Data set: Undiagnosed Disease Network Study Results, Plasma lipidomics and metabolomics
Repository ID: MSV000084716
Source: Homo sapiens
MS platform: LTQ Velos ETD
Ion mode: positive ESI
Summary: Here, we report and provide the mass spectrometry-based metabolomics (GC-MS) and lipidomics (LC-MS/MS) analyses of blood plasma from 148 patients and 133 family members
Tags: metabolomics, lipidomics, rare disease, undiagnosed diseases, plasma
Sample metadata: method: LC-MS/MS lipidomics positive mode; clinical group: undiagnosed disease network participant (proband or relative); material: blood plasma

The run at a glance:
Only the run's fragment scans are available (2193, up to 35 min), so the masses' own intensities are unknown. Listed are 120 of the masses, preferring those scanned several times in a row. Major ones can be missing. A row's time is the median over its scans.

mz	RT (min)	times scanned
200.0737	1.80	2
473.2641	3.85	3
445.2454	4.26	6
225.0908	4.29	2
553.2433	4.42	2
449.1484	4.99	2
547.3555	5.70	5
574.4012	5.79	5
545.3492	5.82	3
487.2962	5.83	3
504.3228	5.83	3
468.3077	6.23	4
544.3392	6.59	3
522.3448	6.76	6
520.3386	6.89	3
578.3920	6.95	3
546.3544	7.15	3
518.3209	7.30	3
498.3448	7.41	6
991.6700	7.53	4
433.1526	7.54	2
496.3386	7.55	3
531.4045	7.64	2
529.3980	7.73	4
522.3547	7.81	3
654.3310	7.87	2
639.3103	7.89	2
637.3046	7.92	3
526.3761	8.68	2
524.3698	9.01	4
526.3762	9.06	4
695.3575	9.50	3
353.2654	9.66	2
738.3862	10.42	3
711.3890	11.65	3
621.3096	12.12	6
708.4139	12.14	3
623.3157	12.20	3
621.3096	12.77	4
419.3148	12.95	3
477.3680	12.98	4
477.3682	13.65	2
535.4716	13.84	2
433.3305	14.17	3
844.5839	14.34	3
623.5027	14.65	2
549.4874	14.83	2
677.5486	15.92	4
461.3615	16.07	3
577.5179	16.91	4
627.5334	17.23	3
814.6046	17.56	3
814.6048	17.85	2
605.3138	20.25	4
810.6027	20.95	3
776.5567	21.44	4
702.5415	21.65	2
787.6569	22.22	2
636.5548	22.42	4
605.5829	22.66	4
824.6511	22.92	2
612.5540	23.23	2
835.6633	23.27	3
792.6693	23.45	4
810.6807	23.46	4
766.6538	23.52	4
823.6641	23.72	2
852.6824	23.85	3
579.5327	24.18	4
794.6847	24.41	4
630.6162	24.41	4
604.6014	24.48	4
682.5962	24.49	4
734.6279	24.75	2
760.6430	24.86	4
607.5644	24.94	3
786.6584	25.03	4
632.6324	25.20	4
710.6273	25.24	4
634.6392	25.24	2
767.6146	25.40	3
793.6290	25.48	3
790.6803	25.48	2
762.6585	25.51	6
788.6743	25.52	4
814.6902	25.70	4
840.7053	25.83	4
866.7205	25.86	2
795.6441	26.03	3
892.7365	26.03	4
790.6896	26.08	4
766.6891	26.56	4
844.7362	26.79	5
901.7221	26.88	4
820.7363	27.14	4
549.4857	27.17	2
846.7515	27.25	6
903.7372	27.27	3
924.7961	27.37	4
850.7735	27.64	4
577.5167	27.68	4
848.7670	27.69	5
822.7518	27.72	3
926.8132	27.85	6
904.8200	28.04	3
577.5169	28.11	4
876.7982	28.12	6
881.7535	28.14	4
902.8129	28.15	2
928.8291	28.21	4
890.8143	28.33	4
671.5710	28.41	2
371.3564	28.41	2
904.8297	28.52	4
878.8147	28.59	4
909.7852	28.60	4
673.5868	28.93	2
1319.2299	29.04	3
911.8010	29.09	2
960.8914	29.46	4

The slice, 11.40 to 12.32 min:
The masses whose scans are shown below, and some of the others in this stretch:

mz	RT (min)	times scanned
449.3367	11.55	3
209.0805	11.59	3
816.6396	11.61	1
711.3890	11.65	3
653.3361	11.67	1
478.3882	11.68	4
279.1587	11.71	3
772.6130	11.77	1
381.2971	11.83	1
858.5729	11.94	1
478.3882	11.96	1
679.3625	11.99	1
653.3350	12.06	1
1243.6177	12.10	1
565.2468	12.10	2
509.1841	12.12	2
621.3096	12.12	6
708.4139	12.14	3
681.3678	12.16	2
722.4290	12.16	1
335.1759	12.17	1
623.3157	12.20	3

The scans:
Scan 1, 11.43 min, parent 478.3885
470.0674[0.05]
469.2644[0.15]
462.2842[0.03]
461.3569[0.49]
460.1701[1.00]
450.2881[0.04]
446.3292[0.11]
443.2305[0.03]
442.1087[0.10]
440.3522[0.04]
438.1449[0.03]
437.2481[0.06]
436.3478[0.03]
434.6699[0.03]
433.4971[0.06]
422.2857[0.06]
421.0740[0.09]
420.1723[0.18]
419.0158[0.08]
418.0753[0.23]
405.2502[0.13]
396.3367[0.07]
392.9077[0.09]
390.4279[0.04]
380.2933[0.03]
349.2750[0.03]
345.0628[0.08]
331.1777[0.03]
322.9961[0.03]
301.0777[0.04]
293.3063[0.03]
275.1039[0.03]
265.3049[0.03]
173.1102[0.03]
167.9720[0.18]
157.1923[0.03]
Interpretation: Tentative composition C29H52NO4+. This scan alone may not settle the call. Much of the strong signal is not assigned to this ion.

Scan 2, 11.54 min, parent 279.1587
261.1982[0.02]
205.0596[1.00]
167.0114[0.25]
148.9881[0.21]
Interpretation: The ion is C16H23O4+. This scan alone may not settle the call. Much of the strong signal is not assigned to this ion.

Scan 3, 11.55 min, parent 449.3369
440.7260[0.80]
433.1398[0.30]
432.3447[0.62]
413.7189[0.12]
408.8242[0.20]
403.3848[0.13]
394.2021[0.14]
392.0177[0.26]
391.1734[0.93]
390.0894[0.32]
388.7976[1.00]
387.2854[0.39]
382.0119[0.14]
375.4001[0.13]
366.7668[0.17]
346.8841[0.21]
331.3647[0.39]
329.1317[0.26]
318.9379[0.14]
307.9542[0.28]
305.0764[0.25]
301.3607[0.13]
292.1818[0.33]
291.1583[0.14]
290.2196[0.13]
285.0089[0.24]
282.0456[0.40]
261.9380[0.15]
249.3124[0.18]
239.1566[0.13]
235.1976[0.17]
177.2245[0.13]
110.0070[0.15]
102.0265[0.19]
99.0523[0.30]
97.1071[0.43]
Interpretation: Tentative composition C26H45N2O4+. This scan alone may not settle the call. Much of the strong signal is not assigned to this ion.

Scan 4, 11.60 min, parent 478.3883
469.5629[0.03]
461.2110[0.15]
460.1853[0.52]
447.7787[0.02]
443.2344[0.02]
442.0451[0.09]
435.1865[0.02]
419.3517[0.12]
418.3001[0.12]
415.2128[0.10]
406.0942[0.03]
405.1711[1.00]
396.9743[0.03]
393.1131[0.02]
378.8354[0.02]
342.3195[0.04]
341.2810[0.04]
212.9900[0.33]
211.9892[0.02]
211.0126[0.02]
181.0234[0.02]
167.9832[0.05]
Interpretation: Tentative composition C29H52NO4+. Much of the strong signal is not assigned to this ion.

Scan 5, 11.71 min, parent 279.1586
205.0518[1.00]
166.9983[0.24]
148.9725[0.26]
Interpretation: Tentative composition C16H23O4+. Much of the strong signal is not assigned to this ion.

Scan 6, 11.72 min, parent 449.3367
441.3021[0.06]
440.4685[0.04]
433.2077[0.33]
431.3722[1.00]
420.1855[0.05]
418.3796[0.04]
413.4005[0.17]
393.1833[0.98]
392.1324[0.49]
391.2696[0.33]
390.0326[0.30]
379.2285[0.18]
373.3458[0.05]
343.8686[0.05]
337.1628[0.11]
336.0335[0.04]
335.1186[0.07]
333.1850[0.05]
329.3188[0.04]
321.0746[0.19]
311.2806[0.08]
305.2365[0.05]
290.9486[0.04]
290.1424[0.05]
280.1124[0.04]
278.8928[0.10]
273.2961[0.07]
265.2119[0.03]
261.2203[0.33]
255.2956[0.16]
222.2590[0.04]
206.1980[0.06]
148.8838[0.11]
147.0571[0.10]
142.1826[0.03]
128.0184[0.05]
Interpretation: Tentative composition C26H45N2O4+. This scan alone may not settle the call. Much of the strong signal is not assigned to this ion.

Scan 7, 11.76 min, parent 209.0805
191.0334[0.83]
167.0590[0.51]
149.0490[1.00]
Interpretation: Likely magnesium adduct ion: MgC5H17N2O3S+. This scan alone may not settle the call. Confidence 0.94.

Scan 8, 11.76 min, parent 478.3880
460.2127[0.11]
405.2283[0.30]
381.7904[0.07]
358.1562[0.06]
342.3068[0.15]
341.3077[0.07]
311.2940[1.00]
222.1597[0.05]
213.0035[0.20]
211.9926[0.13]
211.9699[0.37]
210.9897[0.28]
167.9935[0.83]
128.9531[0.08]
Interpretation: Tentative composition C29H52NO4+. This scan alone may not settle the call. Much of the strong signal is not assigned to this ion.

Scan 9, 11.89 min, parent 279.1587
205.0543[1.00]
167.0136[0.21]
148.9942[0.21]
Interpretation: The ion is C16H23O4+. This scan alone may not settle the call. Much of the strong signal is not assigned to this ion.

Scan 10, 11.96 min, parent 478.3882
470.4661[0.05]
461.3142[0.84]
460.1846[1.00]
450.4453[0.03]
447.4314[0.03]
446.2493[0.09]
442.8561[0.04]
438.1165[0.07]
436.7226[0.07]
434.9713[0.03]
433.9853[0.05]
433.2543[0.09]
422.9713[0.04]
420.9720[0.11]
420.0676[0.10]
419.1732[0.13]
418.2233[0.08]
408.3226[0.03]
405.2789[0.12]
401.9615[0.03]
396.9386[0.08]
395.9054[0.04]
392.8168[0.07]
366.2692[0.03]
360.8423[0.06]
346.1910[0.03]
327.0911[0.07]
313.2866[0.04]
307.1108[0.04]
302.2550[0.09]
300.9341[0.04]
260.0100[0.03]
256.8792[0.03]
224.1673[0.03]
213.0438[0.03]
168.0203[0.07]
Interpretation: Tentative composition C29H52NO4+. This scan alone may not settle the call. Much of the strong signal is not assigned to this ion.

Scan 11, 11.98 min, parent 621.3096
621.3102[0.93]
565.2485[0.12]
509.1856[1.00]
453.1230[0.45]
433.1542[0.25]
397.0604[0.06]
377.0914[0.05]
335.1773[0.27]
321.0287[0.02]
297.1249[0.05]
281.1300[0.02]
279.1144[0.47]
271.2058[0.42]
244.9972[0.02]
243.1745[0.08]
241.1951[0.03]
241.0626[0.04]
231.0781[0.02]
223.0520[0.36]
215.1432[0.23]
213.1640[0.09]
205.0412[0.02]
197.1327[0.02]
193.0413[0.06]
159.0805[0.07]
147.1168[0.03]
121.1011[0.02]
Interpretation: C33H51O7P2+; most likely C33H50O7P2 as [M+H]+. No structure assigned. Confidence 0.96. Class: Benzene and substituted derivatives.
Assigned peaks:
- 621.3102: precursor
- 565.2485: C29H43O7P2+ (loss of C4H8)
- 509.1856: C25H35O7P2+
- 453.1230: C21H27O7P2+
- 433.1542: C19H31O7P2+
- 397.0604: C17H19O7P2+
- 377.0914: C15H23O7P2+
- 335.1773: C19H28O3P+
- 297.1249: C15H22O4P+
- 279.1144: C15H20O3P+
- 271.2058: C19H27O+
- 243.1745: C17H23O+
- 223.0520: C11H12O3P+
- 215.1432: C15H19O+
- 213.1640: C16H21+
- 159.0805: C11H11O+

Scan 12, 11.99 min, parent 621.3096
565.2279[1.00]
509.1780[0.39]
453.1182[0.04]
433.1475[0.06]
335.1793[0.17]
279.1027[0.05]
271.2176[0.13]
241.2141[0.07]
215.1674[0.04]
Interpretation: The ion is C33H51O7P2+. This scan alone may not settle the call. Much of the strong signal is not assigned to this ion.

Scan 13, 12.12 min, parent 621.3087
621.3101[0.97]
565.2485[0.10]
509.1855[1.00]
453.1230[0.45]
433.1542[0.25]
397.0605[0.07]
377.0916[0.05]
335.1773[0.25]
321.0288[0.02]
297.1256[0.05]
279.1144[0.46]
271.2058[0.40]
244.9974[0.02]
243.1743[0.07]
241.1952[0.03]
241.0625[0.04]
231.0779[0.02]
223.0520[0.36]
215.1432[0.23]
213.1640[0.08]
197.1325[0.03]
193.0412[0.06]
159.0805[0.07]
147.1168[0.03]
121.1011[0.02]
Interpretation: C33H51O7P2+; most likely C33H50O7P2 as [M+H]+. No structure assigned. Confidence 0.96. Class: Benzene and substituted derivatives.
Assigned peaks:
- 621.3101: precursor
- 565.2485: C29H43O7P2+ (loss of C4H8)
- 509.1855: C25H35O7P2+
- 453.1230: C21H27O7P2+
- 433.1542: C19H31O7P2+
- 397.0605: C17H19O7P2+
- 377.0916: C15H23O7P2+
- 335.1773: C19H28O3P+
- 279.1144: C15H20O3P+
- 271.2058: C19H27O+
- 243.1743: C17H23O+
- 223.0520: C11H12O3P+
- 215.1432: C15H19O+
- 213.1640: C16H21+
- 159.0805: C11H11O+

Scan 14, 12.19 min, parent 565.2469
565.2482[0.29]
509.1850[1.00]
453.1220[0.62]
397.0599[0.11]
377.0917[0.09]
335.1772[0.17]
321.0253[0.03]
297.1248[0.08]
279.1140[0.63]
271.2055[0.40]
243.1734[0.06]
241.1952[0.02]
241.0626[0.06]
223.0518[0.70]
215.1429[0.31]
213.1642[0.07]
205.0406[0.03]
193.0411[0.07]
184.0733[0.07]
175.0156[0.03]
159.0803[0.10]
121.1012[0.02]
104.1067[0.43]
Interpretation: Tentative composition C29H43O7P2+. Confidence 0.58.
Assigned peaks:
- 565.2482: precursor
- 509.1850: C25H35O7P2+ (loss of C4H8)
- 453.1220: C21H27O7P2+
- 397.0599: C17H19O7P2+
- 377.0917: C15H23O7P2+
- 335.1772: C19H28O3P+
- 297.1248: C15H22O4P+
- 279.1140: C15H20O3P+
- 271.2055: C19H27O+
- 243.1734: C17H23O+
- 241.0626: C11H14O4P+
- 223.0518: C11H12O3P+
- 215.1429: C15H19O+
- 213.1642: C16H21+
- 159.0803: C11H11O+

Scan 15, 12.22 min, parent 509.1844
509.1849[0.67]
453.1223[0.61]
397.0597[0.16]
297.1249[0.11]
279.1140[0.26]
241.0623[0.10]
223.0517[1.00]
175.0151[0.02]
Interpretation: Reads as metal adduct ion. Confidence 0.66.

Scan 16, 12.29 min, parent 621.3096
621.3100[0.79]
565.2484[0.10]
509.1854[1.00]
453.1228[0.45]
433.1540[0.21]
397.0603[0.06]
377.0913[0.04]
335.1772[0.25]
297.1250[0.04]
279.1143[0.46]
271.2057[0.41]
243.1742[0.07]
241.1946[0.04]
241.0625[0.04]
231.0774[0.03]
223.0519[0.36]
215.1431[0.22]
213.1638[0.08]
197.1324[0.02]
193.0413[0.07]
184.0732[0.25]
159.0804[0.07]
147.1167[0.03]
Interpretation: C33H51O7P2+; most likely C33H50O7P2 as [M+H]+. No structure assigned. Confidence 0.96. Class: Benzene and substituted derivatives.
Assigned peaks:
- 621.3100: precursor
- 565.2484: C29H43O7P2+ (loss of C4H8)
- 509.1854: C25H35O7P2+
- 453.1228: C21H27O7P2+
- 433.1540: C19H31O7P2+
- 397.0603: C17H19O7P2+
- 335.1772: C19H28O3P+
- 297.1250: C15H22O4P+
- 279.1143: C15H20O3P+
- 271.2057: C19H27O+
- 243.1742: C17H23O+
- 223.0519: C11H12O3P+
- 215.1431: C15H19O+
- 213.1638: C16H21+
- 159.0804: C11H11O+

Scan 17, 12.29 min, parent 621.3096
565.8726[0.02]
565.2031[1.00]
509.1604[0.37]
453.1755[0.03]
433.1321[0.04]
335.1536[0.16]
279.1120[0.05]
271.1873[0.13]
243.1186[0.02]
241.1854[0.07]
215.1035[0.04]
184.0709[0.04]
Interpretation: The ion is C33H51O7P2+. This scan alone may not settle the call. Much of the strong signal is not assigned to this ion.

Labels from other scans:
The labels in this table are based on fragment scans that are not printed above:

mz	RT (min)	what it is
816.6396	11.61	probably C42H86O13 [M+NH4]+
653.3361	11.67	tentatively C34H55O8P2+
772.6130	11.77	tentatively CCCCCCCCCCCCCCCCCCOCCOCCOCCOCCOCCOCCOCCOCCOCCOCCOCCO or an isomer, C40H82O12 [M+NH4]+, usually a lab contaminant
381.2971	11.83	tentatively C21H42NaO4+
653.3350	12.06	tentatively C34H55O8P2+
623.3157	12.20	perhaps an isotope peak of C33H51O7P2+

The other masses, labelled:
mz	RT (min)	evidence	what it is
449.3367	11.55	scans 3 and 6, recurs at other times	tentatively C26H45N2O4+ (the spectrum may be mixed) (perhaps background, or a peak's tail)
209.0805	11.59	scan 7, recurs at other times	probably a magnesium adduct ion (perhaps background, or a peak's tail)
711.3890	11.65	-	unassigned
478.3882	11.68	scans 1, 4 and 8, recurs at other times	tentatively C29H52NO4+ (the spectrum may be mixed) (perhaps background, or a peak's tail)
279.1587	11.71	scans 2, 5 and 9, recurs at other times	probably C16H23O4+ (the spectrum may be mixed) (perhaps background, or a peak's tail)
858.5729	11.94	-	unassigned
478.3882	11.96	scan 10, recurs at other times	tentatively C29H52NO4+ (the spectrum may be mixed) (perhaps background, or a peak's tail)
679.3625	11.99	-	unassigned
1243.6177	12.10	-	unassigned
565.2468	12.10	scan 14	tentatively C29H43O7P2+
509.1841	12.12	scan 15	probably a metal adduct ion
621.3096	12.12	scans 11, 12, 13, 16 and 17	probably C33H50O7P2 [M+H]+
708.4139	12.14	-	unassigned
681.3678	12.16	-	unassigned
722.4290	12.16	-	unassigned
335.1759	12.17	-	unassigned